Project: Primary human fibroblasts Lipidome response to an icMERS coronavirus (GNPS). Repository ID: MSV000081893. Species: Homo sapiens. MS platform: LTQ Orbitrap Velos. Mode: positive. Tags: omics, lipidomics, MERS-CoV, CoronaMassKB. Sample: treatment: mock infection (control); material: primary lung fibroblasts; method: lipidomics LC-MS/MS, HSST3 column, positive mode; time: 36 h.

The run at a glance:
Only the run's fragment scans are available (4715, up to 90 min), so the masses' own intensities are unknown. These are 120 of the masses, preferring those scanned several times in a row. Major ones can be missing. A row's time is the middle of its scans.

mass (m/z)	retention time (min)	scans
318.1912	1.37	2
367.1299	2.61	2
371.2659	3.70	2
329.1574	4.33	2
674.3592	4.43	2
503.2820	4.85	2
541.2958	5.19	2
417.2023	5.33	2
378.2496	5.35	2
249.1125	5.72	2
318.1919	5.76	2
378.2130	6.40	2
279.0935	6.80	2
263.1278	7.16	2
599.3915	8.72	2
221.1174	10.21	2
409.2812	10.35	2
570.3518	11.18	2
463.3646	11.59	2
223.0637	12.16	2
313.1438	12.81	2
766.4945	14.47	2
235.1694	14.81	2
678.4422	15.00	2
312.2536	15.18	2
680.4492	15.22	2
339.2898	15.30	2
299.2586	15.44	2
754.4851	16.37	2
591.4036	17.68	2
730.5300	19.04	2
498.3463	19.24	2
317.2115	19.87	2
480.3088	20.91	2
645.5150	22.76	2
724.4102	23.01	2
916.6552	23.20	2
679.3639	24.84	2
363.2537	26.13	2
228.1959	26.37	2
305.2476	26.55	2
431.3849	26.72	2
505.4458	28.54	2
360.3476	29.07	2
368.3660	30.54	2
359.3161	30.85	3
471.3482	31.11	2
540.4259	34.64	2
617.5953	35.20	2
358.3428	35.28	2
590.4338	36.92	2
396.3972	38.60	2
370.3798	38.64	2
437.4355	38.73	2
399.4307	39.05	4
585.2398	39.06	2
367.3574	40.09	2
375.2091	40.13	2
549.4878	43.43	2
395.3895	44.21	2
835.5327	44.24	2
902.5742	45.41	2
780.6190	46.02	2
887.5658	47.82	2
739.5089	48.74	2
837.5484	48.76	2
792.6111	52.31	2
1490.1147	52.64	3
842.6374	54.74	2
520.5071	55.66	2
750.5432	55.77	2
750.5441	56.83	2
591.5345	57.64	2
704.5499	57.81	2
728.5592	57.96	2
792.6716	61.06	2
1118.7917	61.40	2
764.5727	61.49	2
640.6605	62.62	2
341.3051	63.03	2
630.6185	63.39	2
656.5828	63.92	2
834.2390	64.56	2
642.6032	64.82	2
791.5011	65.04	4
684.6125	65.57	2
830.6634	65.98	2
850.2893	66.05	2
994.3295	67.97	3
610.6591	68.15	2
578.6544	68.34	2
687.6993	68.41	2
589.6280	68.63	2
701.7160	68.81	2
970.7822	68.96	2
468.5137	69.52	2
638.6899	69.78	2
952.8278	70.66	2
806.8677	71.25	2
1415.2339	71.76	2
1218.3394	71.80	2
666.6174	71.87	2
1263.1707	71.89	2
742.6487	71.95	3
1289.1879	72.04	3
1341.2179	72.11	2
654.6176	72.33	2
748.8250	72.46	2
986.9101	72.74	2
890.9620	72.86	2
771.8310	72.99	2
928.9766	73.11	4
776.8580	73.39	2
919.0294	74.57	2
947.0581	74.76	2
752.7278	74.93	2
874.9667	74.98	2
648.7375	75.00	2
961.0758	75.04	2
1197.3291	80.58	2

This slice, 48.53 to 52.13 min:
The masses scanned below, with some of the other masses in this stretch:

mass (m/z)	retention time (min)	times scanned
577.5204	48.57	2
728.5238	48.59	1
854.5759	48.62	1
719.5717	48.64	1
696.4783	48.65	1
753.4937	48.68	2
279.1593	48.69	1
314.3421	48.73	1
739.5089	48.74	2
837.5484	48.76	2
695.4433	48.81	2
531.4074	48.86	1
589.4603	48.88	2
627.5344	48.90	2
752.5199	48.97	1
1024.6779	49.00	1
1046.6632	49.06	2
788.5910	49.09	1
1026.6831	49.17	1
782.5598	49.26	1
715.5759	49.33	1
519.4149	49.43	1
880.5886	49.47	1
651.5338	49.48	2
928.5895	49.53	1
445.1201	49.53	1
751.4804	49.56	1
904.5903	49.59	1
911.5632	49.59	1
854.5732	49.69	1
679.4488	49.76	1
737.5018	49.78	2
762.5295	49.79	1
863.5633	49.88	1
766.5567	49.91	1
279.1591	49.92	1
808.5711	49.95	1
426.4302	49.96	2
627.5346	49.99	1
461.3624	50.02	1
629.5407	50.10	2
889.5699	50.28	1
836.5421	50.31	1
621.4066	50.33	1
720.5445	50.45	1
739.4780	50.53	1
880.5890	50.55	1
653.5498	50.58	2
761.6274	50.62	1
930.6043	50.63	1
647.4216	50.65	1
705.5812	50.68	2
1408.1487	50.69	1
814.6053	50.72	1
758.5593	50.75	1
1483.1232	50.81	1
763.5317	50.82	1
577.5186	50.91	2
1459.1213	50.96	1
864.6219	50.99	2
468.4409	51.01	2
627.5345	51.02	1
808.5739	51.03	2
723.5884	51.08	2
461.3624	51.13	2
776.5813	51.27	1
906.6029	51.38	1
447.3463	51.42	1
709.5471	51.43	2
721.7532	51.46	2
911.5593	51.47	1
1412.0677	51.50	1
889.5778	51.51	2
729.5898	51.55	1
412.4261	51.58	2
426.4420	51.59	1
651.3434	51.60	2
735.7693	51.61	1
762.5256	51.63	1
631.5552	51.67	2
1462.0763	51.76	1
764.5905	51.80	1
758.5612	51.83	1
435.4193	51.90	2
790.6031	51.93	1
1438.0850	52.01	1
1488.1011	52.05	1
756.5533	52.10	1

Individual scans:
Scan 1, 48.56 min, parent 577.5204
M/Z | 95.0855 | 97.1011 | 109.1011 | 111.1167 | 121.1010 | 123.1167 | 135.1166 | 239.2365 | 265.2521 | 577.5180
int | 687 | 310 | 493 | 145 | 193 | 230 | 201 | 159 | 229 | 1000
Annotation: Ion formula C37H69O4+; adduct and structure open. Likely class: Glycerolipids.
Assigned peaks:
m/z 95.0855 C7H11+
m/z 97.1011 C7H13+
m/z 109.1011 C8H13+
m/z 111.1167 C8H15+
m/z 121.1010 C9H13+
m/z 123.1167 C9H15+
m/z 135.1166 C10H15+
m/z 239.2365 C16H31O+
m/z 265.2521 C18H33O+
m/z 577.5180 precursor

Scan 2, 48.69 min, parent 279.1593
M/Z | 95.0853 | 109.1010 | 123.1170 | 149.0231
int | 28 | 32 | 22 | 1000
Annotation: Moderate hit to Dibutyl phthalate, CCCCOC(=O)c1ccccc1C(=O)OCCCC; C16H22O4 as [M+H]+. The formula is firmer than the structure.
Assigned peaks:
m/z 95.0853 C7H11+
m/z 109.1010 C8H13+
m/z 123.1170 C9H15+
m/z 149.0231 C8H5O3+

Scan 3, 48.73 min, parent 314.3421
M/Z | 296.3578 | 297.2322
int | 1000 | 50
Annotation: Tentative composition C20H44NO+. A better scan would help confirm this.

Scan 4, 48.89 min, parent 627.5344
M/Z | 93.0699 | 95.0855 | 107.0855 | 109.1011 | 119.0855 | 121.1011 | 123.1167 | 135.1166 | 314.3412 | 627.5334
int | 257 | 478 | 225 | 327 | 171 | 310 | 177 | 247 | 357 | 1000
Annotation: Tentative composition C41H71O4+.
Assigned peaks:
m/z 93.0699 C7H9+
m/z 95.0855 C7H11+
m/z 107.0855 C8H11+
m/z 109.1011 C8H13+
m/z 119.0855 C9H11+
m/z 121.1011 C9H13+
m/z 123.1167 C9H15+
m/z 135.1166 C10H15+
m/z 627.5334 precursor

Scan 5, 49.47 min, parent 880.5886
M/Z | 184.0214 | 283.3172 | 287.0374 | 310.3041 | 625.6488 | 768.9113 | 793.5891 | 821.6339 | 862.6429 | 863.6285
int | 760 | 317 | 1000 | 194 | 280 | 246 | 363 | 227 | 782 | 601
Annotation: Tentative composition C45H87NO13P+.

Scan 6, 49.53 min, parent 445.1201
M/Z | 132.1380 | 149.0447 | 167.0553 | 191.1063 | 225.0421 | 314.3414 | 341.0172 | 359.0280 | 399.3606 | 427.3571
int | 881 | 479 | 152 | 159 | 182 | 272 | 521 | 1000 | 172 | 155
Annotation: Likely siloxane background ion.

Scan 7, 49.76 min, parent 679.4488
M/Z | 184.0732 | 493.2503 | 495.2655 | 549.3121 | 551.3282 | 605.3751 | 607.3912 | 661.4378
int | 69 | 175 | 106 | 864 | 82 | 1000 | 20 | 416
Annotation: Losses from the precursor: H2O to 661.4378. Formula candidates: C44H59N2O4+ 0.17. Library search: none.

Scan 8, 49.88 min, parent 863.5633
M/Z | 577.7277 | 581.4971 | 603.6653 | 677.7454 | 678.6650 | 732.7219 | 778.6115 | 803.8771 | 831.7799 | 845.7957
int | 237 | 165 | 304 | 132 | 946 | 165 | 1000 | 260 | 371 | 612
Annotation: Tentative composition C45H84O13P+. Another ion of the same compound would help confirm this. Much of the strong signal is not assigned to this ion.

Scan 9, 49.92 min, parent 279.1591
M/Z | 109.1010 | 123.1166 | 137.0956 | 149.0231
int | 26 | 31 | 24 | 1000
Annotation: Level 2: Dibutyl phthalate | C16H22O4 | [M+H]+ | CCCCOC(=O)c1ccccc1C(=O)OCCCC Stereochemistry is not determined.
Assigned peaks:
m/z 109.1010 C8H13+
m/z 123.1166 C9H15+
m/z 137.0956 C9H13O+
m/z 149.0231 C8H5O3+

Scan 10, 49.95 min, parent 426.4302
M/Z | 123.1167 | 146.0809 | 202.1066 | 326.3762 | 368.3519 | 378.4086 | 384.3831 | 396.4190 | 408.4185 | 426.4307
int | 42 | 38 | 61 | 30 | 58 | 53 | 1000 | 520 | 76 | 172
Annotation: Ion formula C27H56NO2+; adduct and structure open.
Assigned peaks:
m/z 123.1167 C9H15+
m/z 368.3519 C23H46NO2+ (C4H10 lost)
m/z 378.4086 C26H52N+ (CH4O2 lost)
m/z 384.3831 C24H50NO2+ (C3H6 lost)
m/z 396.4190 C26H54NO+ (CH2O lost)
m/z 408.4185 C27H54NO+ (H2O lost)
m/z 426.4307 precursor

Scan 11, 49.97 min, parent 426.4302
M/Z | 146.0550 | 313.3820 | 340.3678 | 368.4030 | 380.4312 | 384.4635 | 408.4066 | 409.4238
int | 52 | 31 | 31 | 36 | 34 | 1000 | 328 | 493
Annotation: Ion formula C27H56NO2+; adduct and structure open. A better scan would help confirm this. Much of the strong signal is not assigned to this ion.

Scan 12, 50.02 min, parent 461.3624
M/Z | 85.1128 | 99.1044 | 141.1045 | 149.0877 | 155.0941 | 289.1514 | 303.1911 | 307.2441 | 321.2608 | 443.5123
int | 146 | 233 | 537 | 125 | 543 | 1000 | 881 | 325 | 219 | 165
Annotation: Tentative composition C29H49O4+. A better scan would help confirm this. Much of the strong signal is not assigned to this ion.

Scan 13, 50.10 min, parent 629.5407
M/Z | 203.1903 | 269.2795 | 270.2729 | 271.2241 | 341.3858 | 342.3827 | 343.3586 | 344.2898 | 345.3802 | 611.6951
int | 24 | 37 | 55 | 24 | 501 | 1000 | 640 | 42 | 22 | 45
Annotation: Tentative composition C41H71O4+. What was isolated is the M+2 isotope of that ion.

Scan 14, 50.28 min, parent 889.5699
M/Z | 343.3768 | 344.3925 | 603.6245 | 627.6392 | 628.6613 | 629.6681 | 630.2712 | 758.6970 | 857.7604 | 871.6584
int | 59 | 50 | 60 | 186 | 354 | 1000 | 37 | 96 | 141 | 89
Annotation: Tentative composition C47H84O13P+. What was isolated is the M+2 isotope of that ion.

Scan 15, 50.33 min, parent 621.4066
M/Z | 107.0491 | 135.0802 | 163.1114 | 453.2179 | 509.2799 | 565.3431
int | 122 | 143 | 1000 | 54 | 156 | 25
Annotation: Formula candidates: C39H58O4P+ 0.22. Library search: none.

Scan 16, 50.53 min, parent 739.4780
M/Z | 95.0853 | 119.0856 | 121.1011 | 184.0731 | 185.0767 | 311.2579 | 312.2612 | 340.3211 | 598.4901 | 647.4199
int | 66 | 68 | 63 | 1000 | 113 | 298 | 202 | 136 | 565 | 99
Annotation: Small ions: 121.1011 C9H13+, 119.0856 C9H11+, 95.0853 C7H11+. Formula: undetermined. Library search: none.

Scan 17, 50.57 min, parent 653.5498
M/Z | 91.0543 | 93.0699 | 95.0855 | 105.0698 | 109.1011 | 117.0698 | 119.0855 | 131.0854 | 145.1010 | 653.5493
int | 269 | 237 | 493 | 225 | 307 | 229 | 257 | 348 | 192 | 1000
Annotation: Ion formula C43H73O4+; adduct and structure open. Likely class: Glycerolipids.
Assigned peaks:
m/z 91.0543 C7H7+
m/z 93.0699 C7H9+
m/z 95.0855 C7H11+
m/z 105.0698 C8H9+
m/z 109.1011 C8H13+
m/z 117.0698 C9H9+
m/z 119.0855 C9H11+
m/z 131.0854 C10H11+
m/z 145.1010 C11H13+
m/z 653.5493 precursor

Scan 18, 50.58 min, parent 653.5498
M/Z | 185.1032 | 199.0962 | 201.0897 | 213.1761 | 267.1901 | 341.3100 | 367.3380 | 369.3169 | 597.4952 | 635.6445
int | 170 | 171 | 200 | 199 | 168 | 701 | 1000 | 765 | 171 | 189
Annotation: Ion formula C43H73O4+; adduct and structure open. A better scan would help confirm this.

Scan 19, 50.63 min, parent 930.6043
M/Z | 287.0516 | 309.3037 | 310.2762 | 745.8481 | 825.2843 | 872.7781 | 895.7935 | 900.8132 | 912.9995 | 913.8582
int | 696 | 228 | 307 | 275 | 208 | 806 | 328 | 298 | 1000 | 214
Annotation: Tentative composition C49H89NO13P+. Another ion of the same compound would help confirm this. Much of the strong signal is not assigned to this ion.

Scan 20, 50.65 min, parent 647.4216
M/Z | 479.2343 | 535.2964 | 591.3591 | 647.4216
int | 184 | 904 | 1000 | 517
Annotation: Losses from the precursor: C4H8 to 591.3591. Formula candidates: C30H63O14+ 0.37. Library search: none.

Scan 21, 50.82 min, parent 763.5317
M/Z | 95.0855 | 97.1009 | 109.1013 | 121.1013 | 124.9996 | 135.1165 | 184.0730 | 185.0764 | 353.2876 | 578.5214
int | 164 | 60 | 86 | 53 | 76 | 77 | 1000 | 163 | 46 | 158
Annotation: Probably PS 34:1, C40H76NO10P, as [M+H]+. What was isolated is the M+1 isotope of that ion.

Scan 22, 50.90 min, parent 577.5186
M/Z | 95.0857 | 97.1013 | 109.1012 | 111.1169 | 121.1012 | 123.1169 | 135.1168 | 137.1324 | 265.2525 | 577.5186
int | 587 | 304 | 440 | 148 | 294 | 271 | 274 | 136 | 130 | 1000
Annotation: Ion formula C37H69O4+; adduct and structure open.
Assigned peaks:
m/z 95.0857 C7H11+
m/z 97.1013 C7H13+
m/z 109.1012 C8H13+
m/z 111.1169 C8H15+
m/z 121.1012 C9H13+
m/z 123.1169 C9H15+
m/z 135.1168 C10H15+
m/z 137.1324 C10H17+
m/z 265.2525 C18H33O+
m/z 577.5186 precursor

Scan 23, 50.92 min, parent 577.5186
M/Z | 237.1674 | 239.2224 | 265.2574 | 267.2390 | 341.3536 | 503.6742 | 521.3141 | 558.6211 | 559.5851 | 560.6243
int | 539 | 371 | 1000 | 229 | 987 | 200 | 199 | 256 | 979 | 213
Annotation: Tentative composition C37H69O4+.

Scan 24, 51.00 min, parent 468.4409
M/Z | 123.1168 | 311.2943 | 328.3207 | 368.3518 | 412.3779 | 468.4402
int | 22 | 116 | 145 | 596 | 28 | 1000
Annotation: Ion C29H58NO3+, likely [M+H]+ of C29H57NO3; structure open. Likely class: Fatty Acyls.
Candidates for C29H57NO3 [M+H]+, with the chance of each:
CCCCCCCCCCCCCCCCCC(=O)OCCN1C(C)(C)CC(O)CC1(C)C (0.51)
other (0.49)
Assigned peaks:
m/z 311.2943 C20H39O2+
m/z 328.3207 C20H42NO2+
m/z 368.3518 C23H46NO2+
m/z 412.3779 C25H50NO3+ (C4H8 lost)
m/z 468.4402 precursor

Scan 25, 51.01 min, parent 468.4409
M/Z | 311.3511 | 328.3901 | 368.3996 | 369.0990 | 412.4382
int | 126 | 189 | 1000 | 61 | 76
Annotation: Tentative composition C29H58NO3+. A better scan would help confirm this.

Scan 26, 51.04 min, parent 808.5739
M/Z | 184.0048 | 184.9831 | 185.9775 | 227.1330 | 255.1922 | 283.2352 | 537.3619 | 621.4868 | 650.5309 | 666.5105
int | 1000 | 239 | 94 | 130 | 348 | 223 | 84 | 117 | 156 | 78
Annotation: Tentative composition C42H83NO11P+. A better scan would help confirm this. Much of the strong signal is not assigned to this ion.

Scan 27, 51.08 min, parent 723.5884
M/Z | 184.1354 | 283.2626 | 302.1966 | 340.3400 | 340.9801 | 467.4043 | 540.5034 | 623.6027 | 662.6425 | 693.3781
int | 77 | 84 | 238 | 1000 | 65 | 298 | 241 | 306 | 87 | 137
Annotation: Tentative composition C42H79N2O7+. A better scan would help confirm this.

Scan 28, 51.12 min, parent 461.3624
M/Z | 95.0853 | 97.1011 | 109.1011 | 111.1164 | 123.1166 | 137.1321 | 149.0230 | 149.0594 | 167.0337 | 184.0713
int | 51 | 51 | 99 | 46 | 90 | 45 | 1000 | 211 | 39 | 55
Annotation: Ion formula C29H49O4+; adduct and structure open. Likely class: Benzene and substituted derivatives.
Assigned peaks:
m/z 95.0853 C7H11+
m/z 97.1011 C7H13+
m/z 109.1011 C8H13+
m/z 111.1164 C8H15+
m/z 123.1166 C9H15+
m/z 137.1321 C10H17+
m/z 149.0230 C8H5O3+
m/z 149.0594 C9H9O2+

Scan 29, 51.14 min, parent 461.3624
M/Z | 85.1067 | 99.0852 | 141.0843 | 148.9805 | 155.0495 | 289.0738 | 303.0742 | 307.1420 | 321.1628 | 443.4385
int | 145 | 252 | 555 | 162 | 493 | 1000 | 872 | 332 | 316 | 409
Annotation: Ion formula C29H49O4+; adduct and structure open. A better scan would help confirm this. Much of the strong signal is not assigned to this ion.

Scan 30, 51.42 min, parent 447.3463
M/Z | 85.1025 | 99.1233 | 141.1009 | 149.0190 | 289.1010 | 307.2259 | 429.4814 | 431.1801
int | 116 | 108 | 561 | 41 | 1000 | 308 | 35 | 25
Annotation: Tentative composition C28H47O4+. A better scan would help confirm this. Much of the strong signal is not assigned to this ion.

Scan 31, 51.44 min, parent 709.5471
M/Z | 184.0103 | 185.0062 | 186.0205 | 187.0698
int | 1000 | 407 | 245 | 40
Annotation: Tentative composition C37H78N2O8P+. A better scan would help confirm this.

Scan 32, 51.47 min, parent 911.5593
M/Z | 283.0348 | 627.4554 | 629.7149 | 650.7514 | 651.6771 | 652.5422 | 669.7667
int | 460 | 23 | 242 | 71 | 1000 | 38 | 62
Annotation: Tentative composition C49H84O13P+. A better scan would help confirm this. Much of the strong signal is not assigned to this ion.

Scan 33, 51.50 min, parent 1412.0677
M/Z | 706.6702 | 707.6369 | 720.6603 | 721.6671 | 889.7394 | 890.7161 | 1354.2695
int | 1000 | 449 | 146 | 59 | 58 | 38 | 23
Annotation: Ion formula C76H153N2O16P2+; adduct and structure open. Another ion of the same compound would help confirm this. Much of the strong signal is not assigned to this ion.

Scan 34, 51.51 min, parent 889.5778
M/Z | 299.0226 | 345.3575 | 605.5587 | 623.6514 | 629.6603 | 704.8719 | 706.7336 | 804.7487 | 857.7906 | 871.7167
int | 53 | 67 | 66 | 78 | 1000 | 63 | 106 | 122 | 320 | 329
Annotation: Probably PI 38:3, C47H85O13P, as [M+H]+. A better scan would help confirm this.

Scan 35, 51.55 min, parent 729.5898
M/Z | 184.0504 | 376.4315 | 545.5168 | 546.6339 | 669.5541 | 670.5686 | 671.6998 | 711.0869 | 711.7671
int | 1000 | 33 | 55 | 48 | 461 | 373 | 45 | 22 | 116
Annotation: Formula candidates: C41H82N2O6P+ 0.15. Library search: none.

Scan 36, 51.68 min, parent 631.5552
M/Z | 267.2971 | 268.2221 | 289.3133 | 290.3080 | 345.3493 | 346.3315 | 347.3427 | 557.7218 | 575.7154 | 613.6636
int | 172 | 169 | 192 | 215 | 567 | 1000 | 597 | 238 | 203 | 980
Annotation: Formula: undetermined. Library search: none.

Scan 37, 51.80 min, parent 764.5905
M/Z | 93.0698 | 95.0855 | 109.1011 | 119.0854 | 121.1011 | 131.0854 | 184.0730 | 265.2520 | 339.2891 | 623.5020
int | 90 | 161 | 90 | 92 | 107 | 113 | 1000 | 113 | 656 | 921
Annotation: Small ions: 131.0854 C10H11+, 121.1011 C9H13+, 119.0854 C9H11+, 109.1011 C8H13+, 95.0855 C7H11+, 93.0698 C7H9+. Formula: undetermined. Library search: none.

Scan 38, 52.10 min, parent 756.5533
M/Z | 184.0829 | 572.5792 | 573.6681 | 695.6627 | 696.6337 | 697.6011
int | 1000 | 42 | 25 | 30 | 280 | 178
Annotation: Tentative composition C42H79NO8P+. A better scan would help confirm this.

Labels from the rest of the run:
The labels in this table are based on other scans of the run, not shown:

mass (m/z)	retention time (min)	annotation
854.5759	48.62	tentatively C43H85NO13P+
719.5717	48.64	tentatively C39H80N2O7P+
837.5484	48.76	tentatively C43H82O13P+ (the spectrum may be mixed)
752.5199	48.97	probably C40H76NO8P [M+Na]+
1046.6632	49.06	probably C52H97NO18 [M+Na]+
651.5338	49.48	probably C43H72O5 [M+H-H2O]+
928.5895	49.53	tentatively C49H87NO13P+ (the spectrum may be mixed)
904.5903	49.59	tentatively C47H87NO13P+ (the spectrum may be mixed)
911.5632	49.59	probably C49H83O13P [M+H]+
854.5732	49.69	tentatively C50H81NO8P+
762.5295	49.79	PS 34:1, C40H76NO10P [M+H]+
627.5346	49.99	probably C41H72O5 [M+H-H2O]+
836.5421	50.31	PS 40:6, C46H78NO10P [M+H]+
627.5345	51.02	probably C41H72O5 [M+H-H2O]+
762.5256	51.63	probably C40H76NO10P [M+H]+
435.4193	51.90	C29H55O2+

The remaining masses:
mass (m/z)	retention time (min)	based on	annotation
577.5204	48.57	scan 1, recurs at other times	C37H69O4+ (perhaps background, or a peak's tail)
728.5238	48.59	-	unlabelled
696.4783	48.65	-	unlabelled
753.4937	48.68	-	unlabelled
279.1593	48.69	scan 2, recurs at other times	tentatively Dibutyl phthalate or an isomer, C16H22O4 [M+H]+, usually a lab contaminant (perhaps background, or a peak's tail)
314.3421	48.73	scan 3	tentatively C20H44NO+
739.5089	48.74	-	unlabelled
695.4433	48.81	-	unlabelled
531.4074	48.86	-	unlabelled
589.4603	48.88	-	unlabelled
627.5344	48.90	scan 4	tentatively C41H71O4+
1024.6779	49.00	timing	probably [M+H]+ of the molecule that gives 1046.6632 (C52H97NO18)
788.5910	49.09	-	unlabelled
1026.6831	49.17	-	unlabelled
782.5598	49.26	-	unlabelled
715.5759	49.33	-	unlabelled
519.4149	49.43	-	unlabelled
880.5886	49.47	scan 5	tentatively C45H87NO13P+
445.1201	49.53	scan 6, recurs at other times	probably a siloxane background ion (perhaps background, or a peak's tail)
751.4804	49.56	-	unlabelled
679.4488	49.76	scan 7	unlabelled
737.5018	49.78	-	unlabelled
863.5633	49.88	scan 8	tentatively C45H84O13P+ (the spectrum may be mixed)
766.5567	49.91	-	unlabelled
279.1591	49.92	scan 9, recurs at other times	putatively Dibutyl phthalate or an isomer, C16H22O4 [M+H]+, usually a lab contaminant (perhaps background, or a peak's tail)
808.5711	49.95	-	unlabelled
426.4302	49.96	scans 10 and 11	C27H56NO2+
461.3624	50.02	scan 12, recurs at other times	tentatively C29H49O4+ (the spectrum may be mixed) (perhaps background, or a peak's tail)
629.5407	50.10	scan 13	perhaps an isotope peak of C41H71O4+
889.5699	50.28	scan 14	perhaps an isotope peak of C47H84O13P+
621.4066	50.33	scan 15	unlabelled
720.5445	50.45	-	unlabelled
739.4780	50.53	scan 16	unlabelled
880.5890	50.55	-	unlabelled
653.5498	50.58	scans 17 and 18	C43H73O4+
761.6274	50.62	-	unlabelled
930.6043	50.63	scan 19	tentatively C49H89NO13P+ (the spectrum may be mixed)
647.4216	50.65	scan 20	unlabelled
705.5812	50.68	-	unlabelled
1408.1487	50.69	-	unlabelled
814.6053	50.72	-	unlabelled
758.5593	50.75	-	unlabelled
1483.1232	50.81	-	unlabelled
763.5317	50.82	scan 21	perhaps an isotope peak of C40H77NO10P+
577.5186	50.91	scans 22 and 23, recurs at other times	C37H69O4+ (perhaps background, or a peak's tail)
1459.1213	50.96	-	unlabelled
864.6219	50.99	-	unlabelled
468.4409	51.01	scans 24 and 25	probably C29H57NO3 [M+H]+
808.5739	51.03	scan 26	tentatively C42H83NO11P+ (the spectrum may be mixed)
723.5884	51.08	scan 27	tentatively C42H79N2O7+
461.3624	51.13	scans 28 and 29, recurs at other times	C29H49O4+ (perhaps background, or a peak's tail)
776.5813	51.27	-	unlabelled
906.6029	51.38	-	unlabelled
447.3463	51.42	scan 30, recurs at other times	tentatively C28H47O4+ (the spectrum may be mixed) (perhaps background, or a peak's tail)
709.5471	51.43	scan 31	tentatively C37H78N2O8P+
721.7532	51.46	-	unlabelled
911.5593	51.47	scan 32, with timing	tentatively C49H84O13P+ (the spectrum may be mixed), though it may just be [M+Na]+ of the molecule that gives 889.5778 (likely PI 38:3)
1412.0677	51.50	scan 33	probably C76H153N2O16P2+ (the spectrum may be mixed)
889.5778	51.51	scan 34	likely PI 38:3, C47H85O13P [M+H]+
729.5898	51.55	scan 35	unlabelled
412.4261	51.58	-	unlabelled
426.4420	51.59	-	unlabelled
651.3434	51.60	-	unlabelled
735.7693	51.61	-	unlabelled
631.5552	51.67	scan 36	unlabelled
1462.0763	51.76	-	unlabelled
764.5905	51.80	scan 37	unlabelled
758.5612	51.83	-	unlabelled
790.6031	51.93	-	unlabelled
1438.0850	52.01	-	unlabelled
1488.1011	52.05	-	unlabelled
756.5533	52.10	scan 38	tentatively C42H79NO8P+

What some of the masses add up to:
- At 49.06 min, 2 masses probably come from one molecule, C52H97NO18: 1046.6632 [M+Na]+ and 1024.6779 [M+H]+.